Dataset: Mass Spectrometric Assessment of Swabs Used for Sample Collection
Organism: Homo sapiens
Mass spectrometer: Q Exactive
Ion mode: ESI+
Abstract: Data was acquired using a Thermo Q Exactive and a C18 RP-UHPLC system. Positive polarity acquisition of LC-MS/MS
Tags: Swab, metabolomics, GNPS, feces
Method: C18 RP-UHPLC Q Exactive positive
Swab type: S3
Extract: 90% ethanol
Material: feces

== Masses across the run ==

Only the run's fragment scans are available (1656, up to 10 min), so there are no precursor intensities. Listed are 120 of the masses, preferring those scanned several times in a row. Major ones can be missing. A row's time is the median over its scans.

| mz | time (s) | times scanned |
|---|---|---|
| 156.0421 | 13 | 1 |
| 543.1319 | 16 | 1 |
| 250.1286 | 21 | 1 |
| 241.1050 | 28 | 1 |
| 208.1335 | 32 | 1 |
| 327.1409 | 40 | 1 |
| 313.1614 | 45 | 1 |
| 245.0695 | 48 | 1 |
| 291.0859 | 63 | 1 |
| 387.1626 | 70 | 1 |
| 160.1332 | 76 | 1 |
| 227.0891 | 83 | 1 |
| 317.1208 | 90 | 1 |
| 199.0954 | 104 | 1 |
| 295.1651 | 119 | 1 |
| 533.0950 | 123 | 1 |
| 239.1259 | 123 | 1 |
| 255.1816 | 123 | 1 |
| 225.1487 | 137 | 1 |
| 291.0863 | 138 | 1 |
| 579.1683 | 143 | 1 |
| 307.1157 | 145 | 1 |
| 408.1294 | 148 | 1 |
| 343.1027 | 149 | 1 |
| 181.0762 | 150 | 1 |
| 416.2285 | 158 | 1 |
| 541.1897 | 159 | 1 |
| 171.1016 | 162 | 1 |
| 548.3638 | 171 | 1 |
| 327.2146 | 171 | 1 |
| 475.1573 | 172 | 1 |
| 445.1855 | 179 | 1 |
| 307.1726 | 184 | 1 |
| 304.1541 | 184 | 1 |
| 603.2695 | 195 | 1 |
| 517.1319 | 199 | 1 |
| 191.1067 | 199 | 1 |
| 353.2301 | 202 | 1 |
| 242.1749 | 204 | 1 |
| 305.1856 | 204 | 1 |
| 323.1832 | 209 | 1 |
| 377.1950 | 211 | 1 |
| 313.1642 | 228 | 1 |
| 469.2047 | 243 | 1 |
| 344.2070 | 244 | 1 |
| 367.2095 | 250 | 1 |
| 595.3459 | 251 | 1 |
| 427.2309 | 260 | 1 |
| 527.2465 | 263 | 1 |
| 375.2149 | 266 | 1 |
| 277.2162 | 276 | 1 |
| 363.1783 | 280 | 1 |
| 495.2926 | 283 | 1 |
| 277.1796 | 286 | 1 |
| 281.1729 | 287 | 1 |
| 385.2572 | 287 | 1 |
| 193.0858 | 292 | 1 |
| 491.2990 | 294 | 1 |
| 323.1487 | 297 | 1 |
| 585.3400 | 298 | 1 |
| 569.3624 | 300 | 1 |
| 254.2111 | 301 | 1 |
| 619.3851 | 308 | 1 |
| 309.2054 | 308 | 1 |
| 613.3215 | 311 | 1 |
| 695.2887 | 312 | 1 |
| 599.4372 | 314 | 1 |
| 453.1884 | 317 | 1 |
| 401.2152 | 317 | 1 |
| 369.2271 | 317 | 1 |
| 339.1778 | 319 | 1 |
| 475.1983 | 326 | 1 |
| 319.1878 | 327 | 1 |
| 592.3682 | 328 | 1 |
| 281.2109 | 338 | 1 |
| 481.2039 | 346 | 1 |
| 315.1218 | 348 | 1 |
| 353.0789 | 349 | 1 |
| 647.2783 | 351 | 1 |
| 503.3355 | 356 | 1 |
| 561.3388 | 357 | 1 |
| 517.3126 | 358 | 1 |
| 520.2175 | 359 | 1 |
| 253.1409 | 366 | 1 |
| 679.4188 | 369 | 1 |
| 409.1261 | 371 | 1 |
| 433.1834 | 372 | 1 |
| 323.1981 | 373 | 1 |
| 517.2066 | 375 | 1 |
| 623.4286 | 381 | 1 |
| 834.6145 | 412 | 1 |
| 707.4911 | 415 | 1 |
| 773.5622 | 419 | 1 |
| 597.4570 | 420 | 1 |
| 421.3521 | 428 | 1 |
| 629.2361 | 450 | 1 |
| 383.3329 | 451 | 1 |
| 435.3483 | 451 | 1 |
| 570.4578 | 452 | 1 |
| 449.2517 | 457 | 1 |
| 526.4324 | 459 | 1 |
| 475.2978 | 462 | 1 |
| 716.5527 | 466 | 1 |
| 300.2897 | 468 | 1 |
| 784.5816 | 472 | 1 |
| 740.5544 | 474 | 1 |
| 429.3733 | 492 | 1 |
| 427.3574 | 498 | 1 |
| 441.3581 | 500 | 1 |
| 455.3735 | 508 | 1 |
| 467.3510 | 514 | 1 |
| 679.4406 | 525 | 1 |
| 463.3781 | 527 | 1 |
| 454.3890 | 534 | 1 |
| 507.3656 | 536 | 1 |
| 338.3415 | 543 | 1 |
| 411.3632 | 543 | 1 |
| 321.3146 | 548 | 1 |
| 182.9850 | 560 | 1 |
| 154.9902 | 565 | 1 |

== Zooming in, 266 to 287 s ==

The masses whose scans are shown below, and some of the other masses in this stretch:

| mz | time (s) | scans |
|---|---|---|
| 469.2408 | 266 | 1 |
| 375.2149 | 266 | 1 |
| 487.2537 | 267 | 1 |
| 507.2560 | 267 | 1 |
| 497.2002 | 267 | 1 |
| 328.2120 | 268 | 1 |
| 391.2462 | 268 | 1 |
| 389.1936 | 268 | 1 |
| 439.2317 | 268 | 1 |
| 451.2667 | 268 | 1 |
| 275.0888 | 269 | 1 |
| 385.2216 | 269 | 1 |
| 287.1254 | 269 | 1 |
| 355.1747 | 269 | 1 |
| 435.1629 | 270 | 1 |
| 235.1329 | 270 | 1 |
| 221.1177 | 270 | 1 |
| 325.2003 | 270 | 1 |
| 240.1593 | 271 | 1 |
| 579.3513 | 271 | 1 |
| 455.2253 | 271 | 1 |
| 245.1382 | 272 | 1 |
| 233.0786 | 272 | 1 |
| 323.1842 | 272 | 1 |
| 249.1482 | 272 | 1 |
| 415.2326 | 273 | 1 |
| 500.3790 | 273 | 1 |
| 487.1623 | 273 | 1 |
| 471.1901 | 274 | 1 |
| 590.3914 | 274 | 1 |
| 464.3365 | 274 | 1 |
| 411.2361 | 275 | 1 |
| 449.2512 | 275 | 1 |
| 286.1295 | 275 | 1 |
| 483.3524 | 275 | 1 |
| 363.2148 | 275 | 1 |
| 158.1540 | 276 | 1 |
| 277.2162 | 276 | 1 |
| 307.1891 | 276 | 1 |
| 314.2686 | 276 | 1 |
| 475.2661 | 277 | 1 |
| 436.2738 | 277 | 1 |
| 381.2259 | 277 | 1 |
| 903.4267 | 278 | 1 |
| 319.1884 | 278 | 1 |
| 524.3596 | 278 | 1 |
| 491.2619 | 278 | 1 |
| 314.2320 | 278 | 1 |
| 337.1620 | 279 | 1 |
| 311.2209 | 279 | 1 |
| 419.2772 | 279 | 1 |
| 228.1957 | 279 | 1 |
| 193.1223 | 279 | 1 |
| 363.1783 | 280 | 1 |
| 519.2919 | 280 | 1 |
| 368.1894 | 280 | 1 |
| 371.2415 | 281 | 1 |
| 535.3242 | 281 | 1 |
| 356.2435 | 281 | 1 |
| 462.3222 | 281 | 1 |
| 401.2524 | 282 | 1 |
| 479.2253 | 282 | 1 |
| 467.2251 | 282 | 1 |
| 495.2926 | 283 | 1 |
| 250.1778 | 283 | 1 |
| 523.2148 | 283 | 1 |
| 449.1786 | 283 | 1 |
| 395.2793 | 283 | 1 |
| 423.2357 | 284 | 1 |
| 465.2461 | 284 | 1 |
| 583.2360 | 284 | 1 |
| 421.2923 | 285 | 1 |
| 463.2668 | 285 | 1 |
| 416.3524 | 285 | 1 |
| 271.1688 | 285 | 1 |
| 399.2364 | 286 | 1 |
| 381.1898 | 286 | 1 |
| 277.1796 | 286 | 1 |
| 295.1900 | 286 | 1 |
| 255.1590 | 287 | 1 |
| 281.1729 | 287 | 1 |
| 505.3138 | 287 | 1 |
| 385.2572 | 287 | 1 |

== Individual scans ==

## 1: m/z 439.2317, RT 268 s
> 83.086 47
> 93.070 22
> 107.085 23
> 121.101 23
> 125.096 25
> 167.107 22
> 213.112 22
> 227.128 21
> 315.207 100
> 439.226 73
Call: By mass alone: 125.096 C8H13O+, 107.085 C8H11+, 93.070 C7H9+, 83.086 C6H11+.

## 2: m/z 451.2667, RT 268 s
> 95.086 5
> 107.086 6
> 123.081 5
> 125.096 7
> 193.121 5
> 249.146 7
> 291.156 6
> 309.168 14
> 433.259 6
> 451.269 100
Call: Formula candidates: C23H40NaO7+ 0.55. Top candidate: [M+Na]+ of C23H40O7. Under C23H40NaO7+: fragments: 309.168 C15H26NaO5+, 291.156 C15H24NaO4+, 249.146 C13H22NaO3+, 125.096 C8H13O+, 123.081 C8H11O+, 107.086 C8H11+, 95.086 C7H11+.

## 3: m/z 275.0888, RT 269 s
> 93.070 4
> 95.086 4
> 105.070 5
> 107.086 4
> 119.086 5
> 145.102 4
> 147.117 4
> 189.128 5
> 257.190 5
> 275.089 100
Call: Likely formula C13H16O5 ([M+Na]+, ion C13H16NaO5+).
Peaks: 275.089 C13H16NaO5+ precursor; 147.117 C11H15+; 145.102 C11H13+; 119.086 C9H11+; 107.086 C8H11+; 105.070 C8H9+; 95.086 C7H11+; 93.070 C7H9+

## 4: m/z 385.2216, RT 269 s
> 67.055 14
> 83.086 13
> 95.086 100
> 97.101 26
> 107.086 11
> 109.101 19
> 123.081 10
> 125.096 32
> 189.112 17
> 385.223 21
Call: Tentative composition C20H33O7+. A better scan would help confirm this.
Peaks: 385.223 C20H33O7+ precursor; 189.112 C9H17O4+; 125.096 C8H13O+; 123.081 C8H11O+; 109.101 C8H13+; 107.086 C8H11+; 97.101 C7H13+; 95.086 C7H11+; 83.086 C6H11+; 67.055 C5H7+

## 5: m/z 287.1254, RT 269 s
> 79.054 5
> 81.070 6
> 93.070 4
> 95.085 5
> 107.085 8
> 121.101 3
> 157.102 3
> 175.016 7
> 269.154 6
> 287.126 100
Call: Likely formula C15H20O4 ([M+Na]+, ion C15H20NaO4+).
Peaks: 287.126 C15H20NaO4+ precursor; 157.102 C12H13+; 107.085 C8H11+; 95.085 C7H11+; 93.070 C7H9+; 81.070 C6H9+; 79.054 C6H7+

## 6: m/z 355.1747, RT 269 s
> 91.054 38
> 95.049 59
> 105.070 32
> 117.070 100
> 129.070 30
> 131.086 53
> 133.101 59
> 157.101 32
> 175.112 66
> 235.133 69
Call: Likely formula C18H26O7 ([M+H]+, ion C18H27O7+).
Peaks: 235.133 C14H19O3+; 175.112 C12H15O+; 157.101 C12H13+; 133.101 C10H13+; 131.086 C10H11+; 129.070 C10H9+; 117.070 C9H9+; 105.070 C8H9+; 95.049 C6H7O+; 91.054 C7H7+

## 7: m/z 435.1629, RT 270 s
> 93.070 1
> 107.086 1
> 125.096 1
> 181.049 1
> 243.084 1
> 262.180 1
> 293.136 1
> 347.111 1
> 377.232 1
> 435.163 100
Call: Tentative composition C20H28NaO9+. A better scan would help confirm this.
Peaks: 435.163 C20H28NaO9+ precursor; 347.111 C16H20NaO7+ (C4H8O2 lost); 293.136 C14H22NaO5+; 243.084 C9H16NaO6+; 181.049 C9H9O4+; 125.096 C8H13O+; 107.086 C8H11+; 93.070 C7H9+

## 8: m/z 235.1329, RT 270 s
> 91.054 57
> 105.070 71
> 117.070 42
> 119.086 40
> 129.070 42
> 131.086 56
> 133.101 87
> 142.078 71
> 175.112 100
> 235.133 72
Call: Ion formula C14H19O3+; adduct and structure open.
Peaks: 235.133 C14H19O3+ precursor; 175.112 C12H15O+ (C2H4O2 lost); 142.078 C11H10+•; 133.101 C10H13+; 131.086 C10H11+; 129.070 C10H9+; 119.086 C9H11+; 117.070 C9H9+; 105.070 C8H9+; 91.054 C7H7+

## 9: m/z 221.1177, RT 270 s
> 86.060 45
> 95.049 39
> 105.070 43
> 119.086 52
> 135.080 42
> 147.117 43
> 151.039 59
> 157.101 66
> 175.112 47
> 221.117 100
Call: Ion formula C13H17O3+; adduct and structure open.
Peaks: 221.117 C13H17O3+ precursor; 175.112 C12H15O+ (CH2O2 lost); 157.101 C12H13+ (CH2O2 + H2O lost); 151.039 C8H7O3+ (C5H10 lost); 147.117 C11H15+ (C2H2O3 lost); 135.080 C9H11O+ (C4H6O2 lost); 119.086 C9H11+; 105.070 C8H9+; 95.049 C6H7O+

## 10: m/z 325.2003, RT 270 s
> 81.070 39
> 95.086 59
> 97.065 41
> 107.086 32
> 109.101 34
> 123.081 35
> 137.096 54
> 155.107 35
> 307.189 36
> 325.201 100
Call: Ion formula C18H29O5+; adduct and structure open.
Peaks: 325.201 C18H29O5+ precursor; 155.107 C9H15O2+; 137.096 C9H13O+; 123.081 C8H11O+; 109.101 C8H13+; 107.086 C8H11+; 97.065 C6H9O+; 95.086 C7H11+; 81.070 C6H9+
Candidates for C18H28O5 [M+H]+, with the chance of each: Hymeglusin, CC(=CC(=O)O)C=C(C)CC(C)CCCCC1OC(=O)C1CO: 0.28; something else: 0.72

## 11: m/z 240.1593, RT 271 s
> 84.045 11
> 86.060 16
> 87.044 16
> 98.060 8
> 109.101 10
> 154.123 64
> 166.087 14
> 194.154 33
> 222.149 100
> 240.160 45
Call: Likely formula C13H21NO3 ([M+H]+, ion C13H22NO3+).
Peaks: 240.160 C13H22NO3+ precursor; 222.149 C13H20NO2+ (H2O lost); 194.154 C12H20NO+ (CH2O2 lost); 166.087 C9H12NO2+ (C4H10O lost); 154.123 C9H16NO+ (C4H6O2 lost); 109.101 C8H13+; 98.060 C5H8NO+; 87.044 C4H7O2+; 86.060 C4H8NO+; 84.045 C4H6NO+

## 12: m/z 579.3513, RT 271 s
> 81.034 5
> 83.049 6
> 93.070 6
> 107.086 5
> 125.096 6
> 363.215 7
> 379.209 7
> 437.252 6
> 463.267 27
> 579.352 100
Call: By mass alone: 125.096 C8H13O+, 107.086 C8H11+, 93.070 C7H9+, 83.049 C5H7O+, 81.034 C5H5O+.

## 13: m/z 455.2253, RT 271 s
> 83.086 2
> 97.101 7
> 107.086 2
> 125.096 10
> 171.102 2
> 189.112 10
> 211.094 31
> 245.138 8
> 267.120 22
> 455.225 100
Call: Tentative composition C21H36NaO9+.
Peaks: 455.225 C21H36NaO9+ precursor; 267.120 C12H20NaO5+; 245.138 C12H21O5+; 211.094 C9H16NaO4+; 189.112 C9H17O4+; 171.102 C9H15O3+; 125.096 C8H13O+; 107.086 C8H11+; 97.101 C7H13+; 83.086 C6H11+

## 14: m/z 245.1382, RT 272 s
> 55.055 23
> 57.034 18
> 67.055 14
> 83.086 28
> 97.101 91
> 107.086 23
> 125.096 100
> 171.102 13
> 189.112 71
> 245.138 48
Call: Level 3: related to the [M+H]+ ion of Diethyl 2-methyl-3-oxosuccinate, CCOC(=O)C(=O)C(C)C(=O)OCC, with +C3H6 (+42.0470 Da). Ion C12H21O5+, neutral C12H20O5. The scaffold is a hypothesis.
Peaks: 245.138 C12H21O5+ precursor; 189.112 C9H17O4+ (C3H4O lost); 171.102 C9H15O3+ (C3H6O2 lost); 125.096 C8H13O+; 107.086 C8H11+; 97.101 C7H13+; 83.086 C6H11+; 67.055 C5H7+; 57.034 C3H5O+; 55.055 C4H7+

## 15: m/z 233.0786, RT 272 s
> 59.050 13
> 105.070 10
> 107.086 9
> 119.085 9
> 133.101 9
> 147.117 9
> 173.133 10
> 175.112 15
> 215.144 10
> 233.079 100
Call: Tentative composition C11H14NaO4+.
Peaks: 233.079 C11H14NaO4+ precursor; 119.085 C9H11+; 107.086 C8H11+; 105.070 C8H9+; 59.050 C3H7O+

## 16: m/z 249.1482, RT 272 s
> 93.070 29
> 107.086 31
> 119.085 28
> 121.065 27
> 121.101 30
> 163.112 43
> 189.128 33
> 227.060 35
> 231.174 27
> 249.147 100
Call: Ion formula C15H21O3+; adduct and structure open.
Peaks: 249.147 C15H21O3+ precursor; 189.128 C13H17O+ (C2H4O2 lost); 163.112 C11H15O+ (C4H6O2 lost); 121.065 C8H9O+; 119.085 C9H11+; 107.086 C8H11+; 93.070 C7H9+

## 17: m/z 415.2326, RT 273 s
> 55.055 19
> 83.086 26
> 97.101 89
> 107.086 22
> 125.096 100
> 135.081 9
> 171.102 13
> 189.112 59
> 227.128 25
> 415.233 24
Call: Ion formula C21H35O8+; adduct and structure open.
Peaks: 415.233 C21H35O8+ precursor; 227.128 C12H19O4+; 189.112 C9H17O4+; 171.102 C9H15O3+; 135.081 C9H11O+; 125.096 C8H13O+; 107.086 C8H11+; 97.101 C7H13+; 83.086 C6H11+; 55.055 C4H7+

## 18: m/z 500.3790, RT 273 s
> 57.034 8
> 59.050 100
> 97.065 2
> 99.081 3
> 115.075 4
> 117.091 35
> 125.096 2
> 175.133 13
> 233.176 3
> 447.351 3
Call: Likely PPG (8), CC(O)COC(C)COC(C)COC(C)COC(C)COC(C)COC(C)COC(C)CO (C24H50O9, [M+NH4]+).
Peaks: 175.133 C9H19O3+; 117.091 C6H13O2+; 115.075 C6H11O2+; 59.050 C3H7O+; 57.034 C3H5O+
Candidates for C24H50O9 [M+NH4]+, with the chance of each: PPG (8), CC(O)COC(C)COC(C)COC(C)COC(C)COC(C)COC(C)COC(C)CO: 0.72; CC(O)COC(C)COC(C)COC(C)COCC(C)OCC(C)OCC(C)OCC(C)O: 0.06; something else: 0.22

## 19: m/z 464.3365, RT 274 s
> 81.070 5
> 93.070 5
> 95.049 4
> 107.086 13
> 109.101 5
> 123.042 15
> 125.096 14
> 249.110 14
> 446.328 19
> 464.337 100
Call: Tentative composition C27H46NO5+.
Peaks: 464.337 C27H46NO5+ precursor; 446.328 C27H44NO4+ (H2O lost); 125.096 C8H13O+; 109.101 C8H13+; 107.086 C8H11+; 95.049 C6H7O+; 93.070 C7H9+; 81.070 C6H9+

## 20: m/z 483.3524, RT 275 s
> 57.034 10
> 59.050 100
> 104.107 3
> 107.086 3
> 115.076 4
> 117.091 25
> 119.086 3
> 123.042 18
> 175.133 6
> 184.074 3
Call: Appears at about the same time as scan 18, and the two masses fit one molecule, C24H50O9, as [M+NH4]+ there and [M+H]+ here. C24H50O9, [M+H]+: PPG (8) or an isomer (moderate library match). O(CC(C)OCC(C)OCC(C)OCC(C)OCC(C)OCC(C)OCC(C)O)C(C)CO.
Peaks: 175.133 C9H19O3+; 117.091 C6H13O2+; 115.076 C6H11O2+; 59.050 C3H7O+; 57.034 C3H5O+

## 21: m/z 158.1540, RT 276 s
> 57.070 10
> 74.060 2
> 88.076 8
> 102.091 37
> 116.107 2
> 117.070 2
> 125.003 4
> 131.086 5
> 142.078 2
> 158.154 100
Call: Likely formula C9H19NO ([M+H]+, ion C9H20NO+).
Peaks: 158.154 C9H20NO+ precursor; 116.107 C6H14NO+ (C3H6 lost); 102.091 C5H12NO+ (C4H8 lost); 88.076 C4H10NO+ (C5H10 lost); 74.060 C3H8NO+ (C6H12 lost); 57.070 C4H9+

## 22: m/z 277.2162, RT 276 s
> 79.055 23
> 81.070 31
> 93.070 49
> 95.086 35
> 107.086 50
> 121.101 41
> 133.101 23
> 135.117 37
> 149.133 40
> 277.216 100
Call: Ion formula C18H29O2+; adduct and structure open.
Peaks: 277.216 C18H29O2+ precursor; 149.133 C11H17+; 135.117 C10H15+; 133.101 C10H13+; 107.086 C8H11+; 95.086 C7H11+; 93.070 C7H9+; 81.070 C6H9+; 79.055 C6H7+

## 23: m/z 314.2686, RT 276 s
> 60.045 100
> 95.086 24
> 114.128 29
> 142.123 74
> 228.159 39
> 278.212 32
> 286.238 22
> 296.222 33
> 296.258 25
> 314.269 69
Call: Ion formula C18H36NO3+; adduct and structure open.
Peaks: 314.269 C18H36NO3+ precursor; 296.258 C18H34NO2+ (H2O lost); 286.238 C16H32NO3+ (C2H4 lost); 228.159 C12H22NO3+ (C6H14 lost); 142.123 C8H16NO+; 114.128 C7H16N+; 95.086 C7H11+; 60.045 C2H6NO+

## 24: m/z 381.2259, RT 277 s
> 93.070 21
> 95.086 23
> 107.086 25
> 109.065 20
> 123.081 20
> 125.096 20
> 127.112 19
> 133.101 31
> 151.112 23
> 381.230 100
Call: Tentative composition C21H33O6+.
Peaks: 381.230 C21H33O6+ precursor; 151.112 C10H15O+; 133.101 C10H13+; 127.112 C8H15O+; 125.096 C8H13O+; 123.081 C8H11O+; 109.065 C7H9O+; 107.086 C8H11+; 95.086 C7H11+; 93.070 C7H9+

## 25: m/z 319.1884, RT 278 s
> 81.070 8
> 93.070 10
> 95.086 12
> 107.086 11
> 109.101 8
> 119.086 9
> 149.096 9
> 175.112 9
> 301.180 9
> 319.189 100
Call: Ion formula C17H28NaO4+; adduct and structure open. Another ion of the same compound would help confirm this.
Peaks: 319.189 C17H28NaO4+ precursor; 175.112 C12H15O+; 149.096 C10H13O+; 119.086 C9H11+; 109.101 C8H13+; 107.086 C8H11+; 95.086 C7H11+; 93.070 C7H9+; 81.070 C6H9+

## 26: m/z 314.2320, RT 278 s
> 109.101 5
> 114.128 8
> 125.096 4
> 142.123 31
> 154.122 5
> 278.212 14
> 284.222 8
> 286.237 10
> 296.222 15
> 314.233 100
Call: Ion formula C17H32NO4+; adduct and structure open.
Peaks: 314.233 C17H32NO4+ precursor; 296.222 C17H30NO3+ (H2O lost); 286.237 C16H32NO3+ (CO lost); 284.222 C16H30NO3+ (CH2O lost); 278.212 C17H28NO2+ (2 H2O lost); 154.122 C9H16NO+; 142.123 C8H16NO+; 125.096 C8H13O+; 114.128 C7H16N+; 109.101 C8H13+

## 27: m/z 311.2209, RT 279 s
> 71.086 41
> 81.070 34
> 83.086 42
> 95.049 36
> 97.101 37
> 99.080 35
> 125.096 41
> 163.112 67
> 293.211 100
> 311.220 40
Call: Ion formula C18H31O4+; adduct and structure open.
Peaks: 311.220 C18H31O4+ precursor; 293.211 C18H29O3+ (H2O lost); 163.112 C11H15O+; 125.096 C8H13O+; 99.080 C6H11O+; 97.101 C7H13+; 95.049 C6H7O+; 83.086 C6H11+; 81.070 C6H9+; 71.086 C5H11+

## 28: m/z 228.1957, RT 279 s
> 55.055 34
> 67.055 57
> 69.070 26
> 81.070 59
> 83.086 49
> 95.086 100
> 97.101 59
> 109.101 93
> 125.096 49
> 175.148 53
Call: Ion formula C13H26NO2+; adduct and structure open. Likely class: Fatty Acyls.
Peaks: 175.148 C13H19+ (2 H2O + NH3 lost); 125.096 C8H13O+; 109.101 C8H13+; 97.101 C7H13+; 95.086 C7H11+; 83.086 C6H11+; 81.070 C6H9+; 69.070 C5H9+; 67.055 C5H7+; 55.055 C4H7+

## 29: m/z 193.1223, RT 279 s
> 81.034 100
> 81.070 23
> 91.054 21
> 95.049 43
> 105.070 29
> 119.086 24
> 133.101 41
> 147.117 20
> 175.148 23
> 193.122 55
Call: Ion formula C12H17O2+; adduct and structure open.
Peaks: 193.122 C12H17O2+ precursor; 147.117 C11H15+ (CH2O2 lost); 133.101 C10H13+ (C2H4O2 lost); 119.086 C9H11+ (C3H6O2 lost); 105.070 C8H9+ (C4H8O2 lost); 95.049 C6H7O+ (C6H10O lost); 91.054 C7H7+; 81.070 C6H9+; 81.034 C5H5O+

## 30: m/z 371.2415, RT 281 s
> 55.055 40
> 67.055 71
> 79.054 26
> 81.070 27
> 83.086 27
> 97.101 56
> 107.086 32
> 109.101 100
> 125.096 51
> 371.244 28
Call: Likely formula C20H34O6 ([M+H]+, ion C20H35O6+).
Peaks: 371.244 C20H35O6+ precursor; 125.096 C8H13O+; 109.101 C8H13+; 107.086 C8H11+; 97.101 C7H13+; 83.086 C6H11+; 81.070 C6H9+; 79.054 C6H7+; 67.055 C5H7+; 55.055 C4H7+

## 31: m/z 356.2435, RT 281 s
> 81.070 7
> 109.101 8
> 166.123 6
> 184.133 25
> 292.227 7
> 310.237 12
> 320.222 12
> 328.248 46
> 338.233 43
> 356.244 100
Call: Ion formula C19H34NO5+; adduct and structure open.
Peaks: 356.244 C19H34NO5+ precursor; 338.233 C19H32NO4+ (H2O lost); 328.248 C18H34NO4+ (CO lost); 320.222 C19H30NO3+ (2 H2O lost); 310.237 C18H32NO3+ (CH2O2 lost); 292.227 C18H30NO2+ (CH2O2 + H2O lost); 184.133 C10H18NO2+; 166.123 C10H16NO+; 109.101 C8H13+; 81.070 C6H9+

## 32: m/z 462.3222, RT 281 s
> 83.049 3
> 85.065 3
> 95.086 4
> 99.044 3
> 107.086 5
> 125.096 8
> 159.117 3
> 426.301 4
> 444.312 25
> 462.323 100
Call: Level 4: C27H44NO5+.
Peaks: 462.323 C27H44NO5+ precursor; 444.312 C27H42NO4+ (H2O lost); 426.301 C27H40NO3+ (2 H2O lost); 159.117 C12H15+; 125.096 C8H13O+; 107.086 C8H11+; 99.044 C5H7O2+; 95.086 C7H11+; 85.065 C5H9O+; 83.049 C5H7O+

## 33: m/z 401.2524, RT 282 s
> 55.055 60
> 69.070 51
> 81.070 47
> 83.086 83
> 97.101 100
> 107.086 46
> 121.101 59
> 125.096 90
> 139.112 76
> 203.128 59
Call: Likely formula C21H36O7 ([M+H]+, ion C21H37O7+).
Peaks: 203.128 C10H19O4+; 139.112 C9H15O+; 125.096 C8H13O+; 107.086 C8H11+; 97.101 C7H13+; 83.086 C6H11+; 81.070 C6H9+; 69.070 C5H9+; 55.055 C4H7+
Candidates for C21H36O7 [M+H]+, with the chance of each: Bonactin, CCC(O)CC1CCC(C(C)C(=O)OC(C)CC2CCC(C(C)C(=O)O)O2)O1: 0.10; something else: 0.90

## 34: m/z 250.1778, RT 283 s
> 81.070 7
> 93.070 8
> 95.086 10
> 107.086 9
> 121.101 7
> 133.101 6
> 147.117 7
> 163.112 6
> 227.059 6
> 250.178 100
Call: Tentatively 13-aminotridec-8-enoic acid, NCCCCC=CCCCCCCC(=O)O or a related isomer (C13H25NO2, [M+Na]+). Another ion of the same compound would help confirm this.
Peaks: 250.178 C13H25NNaO2+ precursor; 163.112 C11H15O+; 147.117 C11H15+; 133.101 C10H13+; 107.086 C8H11+; 95.086 C7H11+; 93.070 C7H9+; 81.070 C6H9+

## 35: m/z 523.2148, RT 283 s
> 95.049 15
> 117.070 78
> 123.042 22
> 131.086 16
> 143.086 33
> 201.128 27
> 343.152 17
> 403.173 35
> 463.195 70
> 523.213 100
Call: Likely formula C24H36O11 ([M+Na]+, ion C24H36NaO11+).
Peaks: 523.213 C24H36NaO11+ precursor; 463.195 C22H32NaO9+ (C2H4O2 lost); 403.173 C20H28NaO7+; 343.152 C18H24NaO5+; 201.128 C14H17O+; 143.086 C11H11+; 131.086 C10H11+; 123.042 C5H8NaO2+; 117.070 C9H9+; 95.049 C6H7O+

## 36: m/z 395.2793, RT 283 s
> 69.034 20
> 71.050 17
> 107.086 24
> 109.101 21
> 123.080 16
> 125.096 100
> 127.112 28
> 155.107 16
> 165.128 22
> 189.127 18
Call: Ion formula C23H39O5+; adduct and structure open.
Peaks: 189.127 C13H17O+; 165.128 C11H17O+; 155.107 C9H15O2+; 127.112 C8H15O+; 125.096 C8H13O+; 123.080 C8H11O+; 109.101 C8H13+; 107.086 C8H11+; 71.050 C4H7O+; 69.034 C4H5O+

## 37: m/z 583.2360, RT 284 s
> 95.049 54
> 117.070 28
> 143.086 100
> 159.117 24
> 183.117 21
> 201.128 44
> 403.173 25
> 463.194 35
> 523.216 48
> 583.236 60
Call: Tentative composition C26H40NaO13+.
Peaks: 583.236 C26H40NaO13+ precursor; 523.216 C24H36NaO11+ (C2H4O2 lost); 463.194 C22H32NaO9+; 403.173 C20H28NaO7+; 201.128 C14H17O+; 183.117 C14H15+; 159.117 C12H15+; 143.086 C11H11+; 117.070 C9H9+; 95.049 C6H7O+

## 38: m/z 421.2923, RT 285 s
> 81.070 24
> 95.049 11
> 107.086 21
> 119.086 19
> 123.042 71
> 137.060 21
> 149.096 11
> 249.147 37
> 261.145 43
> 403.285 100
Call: By mass alone: 149.096 C10H13O+, 119.086 C9H11+, 107.086 C8H11+, 95.049 C6H7O+, 81.070 C6H9+.

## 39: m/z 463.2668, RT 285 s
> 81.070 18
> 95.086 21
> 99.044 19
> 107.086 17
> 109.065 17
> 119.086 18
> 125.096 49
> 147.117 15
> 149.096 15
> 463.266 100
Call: Ion formula C24H40NaO7+; adduct and structure open. Another ion of the same compound would help confirm this.
Peaks: 463.266 C24H40NaO7+ precursor; 149.096 C10H13O+; 147.117 C11H15+; 125.096 C8H13O+; 119.086 C9H11+; 109.065 C7H9O+; 107.086 C8H11+; 99.044 C5H7O2+; 95.086 C7H11+; 81.070 C6H9+

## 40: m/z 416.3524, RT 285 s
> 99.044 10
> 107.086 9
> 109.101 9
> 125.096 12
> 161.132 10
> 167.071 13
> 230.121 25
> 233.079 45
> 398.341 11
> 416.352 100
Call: Ion formula C27H46NO2+; adduct and structure open. A better scan would help confirm this.
Peaks: 416.352 C27H46NO2+ precursor; 398.341 C27H44NO+ (H2O lost); 161.132 C12H17+; 125.096 C8H13O+; 109.101 C8H13+; 107.086 C8H11+; 99.044 C5H7O2+

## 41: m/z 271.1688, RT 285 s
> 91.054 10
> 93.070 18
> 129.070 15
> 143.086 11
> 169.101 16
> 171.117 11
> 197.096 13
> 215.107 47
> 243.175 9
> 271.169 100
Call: Ion formula C18H23O2+; adduct and structure open.
Peaks: 271.169 C18H23O2+ precursor; 243.175 C17H23O+ (CO lost); 215.107 C14H15O2+ (C4H8 lost); 197.096 C14H13O+ (C4H10O lost); 171.117 C13H15+; 169.101 C13H13+; 143.086 C11H11+; 129.070 C10H9+; 93.070 C7H9+; 91.054 C7H7+

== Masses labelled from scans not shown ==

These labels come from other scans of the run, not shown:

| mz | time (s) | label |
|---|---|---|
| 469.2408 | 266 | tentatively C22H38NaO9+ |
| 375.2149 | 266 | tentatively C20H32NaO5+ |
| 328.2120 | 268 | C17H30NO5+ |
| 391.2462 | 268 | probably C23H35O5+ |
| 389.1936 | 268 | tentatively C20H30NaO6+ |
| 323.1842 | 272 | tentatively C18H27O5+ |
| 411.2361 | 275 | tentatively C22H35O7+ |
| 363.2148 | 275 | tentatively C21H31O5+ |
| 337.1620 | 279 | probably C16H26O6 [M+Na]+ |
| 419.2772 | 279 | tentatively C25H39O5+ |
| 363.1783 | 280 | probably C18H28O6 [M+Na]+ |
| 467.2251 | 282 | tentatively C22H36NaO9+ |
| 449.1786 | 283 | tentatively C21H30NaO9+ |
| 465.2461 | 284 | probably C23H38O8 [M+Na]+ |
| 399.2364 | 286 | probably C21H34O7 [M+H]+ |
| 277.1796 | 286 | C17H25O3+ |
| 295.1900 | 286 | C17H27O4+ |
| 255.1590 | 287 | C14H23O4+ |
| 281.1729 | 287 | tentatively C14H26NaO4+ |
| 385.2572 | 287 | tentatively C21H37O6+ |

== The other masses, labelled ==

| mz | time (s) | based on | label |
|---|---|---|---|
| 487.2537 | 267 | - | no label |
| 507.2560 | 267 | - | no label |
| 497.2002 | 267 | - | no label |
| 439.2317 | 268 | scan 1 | no label |
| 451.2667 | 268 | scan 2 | no label |
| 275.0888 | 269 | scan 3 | probably C13H16O5 [M+Na]+ |
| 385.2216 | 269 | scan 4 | tentatively C20H33O7+ |
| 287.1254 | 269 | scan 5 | probably C15H20O4 [M+Na]+ |
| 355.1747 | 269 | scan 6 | probably C18H26O7 [M+H]+ |
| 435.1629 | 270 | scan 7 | tentatively C20H28NaO9+ |
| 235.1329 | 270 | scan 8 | C14H19O3+ |
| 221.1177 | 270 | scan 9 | C13H17O3+ |
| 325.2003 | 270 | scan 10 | C18H29O5+ |
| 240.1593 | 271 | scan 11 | probably C13H21NO3 [M+H]+ |
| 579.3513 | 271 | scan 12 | no label |
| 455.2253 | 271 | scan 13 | tentatively C21H36NaO9+ |
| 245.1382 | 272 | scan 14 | probably C12H20O5 [M+H]+ |
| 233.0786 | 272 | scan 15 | tentatively C11H14NaO4+ |
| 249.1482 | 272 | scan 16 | C15H21O3+ |
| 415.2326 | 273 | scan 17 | C21H35O8+ |
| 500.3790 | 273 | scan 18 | likely PPG (8), C24H50O9 [M+NH4]+, usually a lab contaminant |
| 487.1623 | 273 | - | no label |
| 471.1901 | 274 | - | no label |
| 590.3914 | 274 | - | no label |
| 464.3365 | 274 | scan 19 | tentatively C27H46NO5+ |
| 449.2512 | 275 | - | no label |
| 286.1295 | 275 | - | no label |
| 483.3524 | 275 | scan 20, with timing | probably [M+H]+ of the molecule that gives 500.3790 (likely PPG (8)), usually a lab contaminant |
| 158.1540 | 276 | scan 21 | probably C9H19NO [M+H]+ |
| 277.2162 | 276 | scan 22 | C18H29O2+ |
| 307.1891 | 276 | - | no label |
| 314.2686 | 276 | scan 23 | C18H36NO3+ |
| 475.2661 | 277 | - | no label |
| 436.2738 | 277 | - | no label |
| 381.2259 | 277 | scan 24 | tentatively C21H33O6+ |
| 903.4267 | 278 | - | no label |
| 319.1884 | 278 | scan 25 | probably C17H28NaO4+ |
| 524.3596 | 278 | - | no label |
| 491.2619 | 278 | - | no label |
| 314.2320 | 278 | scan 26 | C17H32NO4+ |
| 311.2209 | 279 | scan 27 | C18H31O4+ |
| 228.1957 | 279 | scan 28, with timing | probably [M+H]+ of the molecule that gives 250.1778 (tentatively 13-aminotridec-8-enoic acid or an isomer) |
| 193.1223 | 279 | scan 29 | C12H17O2+ |
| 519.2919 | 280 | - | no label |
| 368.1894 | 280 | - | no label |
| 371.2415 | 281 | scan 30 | probably C20H34O6 [M+H]+ |
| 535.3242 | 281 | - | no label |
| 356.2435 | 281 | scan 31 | C19H34NO5+ |
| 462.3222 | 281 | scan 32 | C27H44NO5+ |
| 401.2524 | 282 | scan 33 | probably C21H36O7 [M+H]+ |
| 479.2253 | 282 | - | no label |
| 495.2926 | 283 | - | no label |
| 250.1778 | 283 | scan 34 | tentatively 13-aminotridec-8-enoic acid or an isomer, C13H25NO2 [M+Na]+ |
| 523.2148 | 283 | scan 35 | probably C24H36O11 [M+Na]+ |
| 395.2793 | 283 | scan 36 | C23H39O5+ |
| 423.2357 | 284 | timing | probably [M+Na]+ of the molecule that gives 401.2524 (C21H36O7) |
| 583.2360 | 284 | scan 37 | tentatively C26H40NaO13+ |
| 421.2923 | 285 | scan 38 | no label |
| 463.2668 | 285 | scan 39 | probably C24H40NaO7+ |
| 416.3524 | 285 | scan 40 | probably C27H46NO2+ |
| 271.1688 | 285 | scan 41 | C18H23O2+ |
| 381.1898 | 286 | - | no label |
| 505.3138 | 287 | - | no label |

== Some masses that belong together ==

- At 273 s, 2 masses probably come from one molecule, likely PPG (8) (C24H50O9), usually a lab contaminant: 500.3790 [M+NH4]+ and 483.3524 [M+H]+.
- At 282 s, 2 masses probably come from one molecule, C21H36O7: 401.2524 [M+H]+ and 423.2357 [M+Na]+.
- At 283 s, 2 masses probably come from one molecule, tentatively 13-aminotridec-8-enoic acid or an isomer (C13H25NO2): 250.1778 [M+Na]+ and 228.1957 [M+H]+.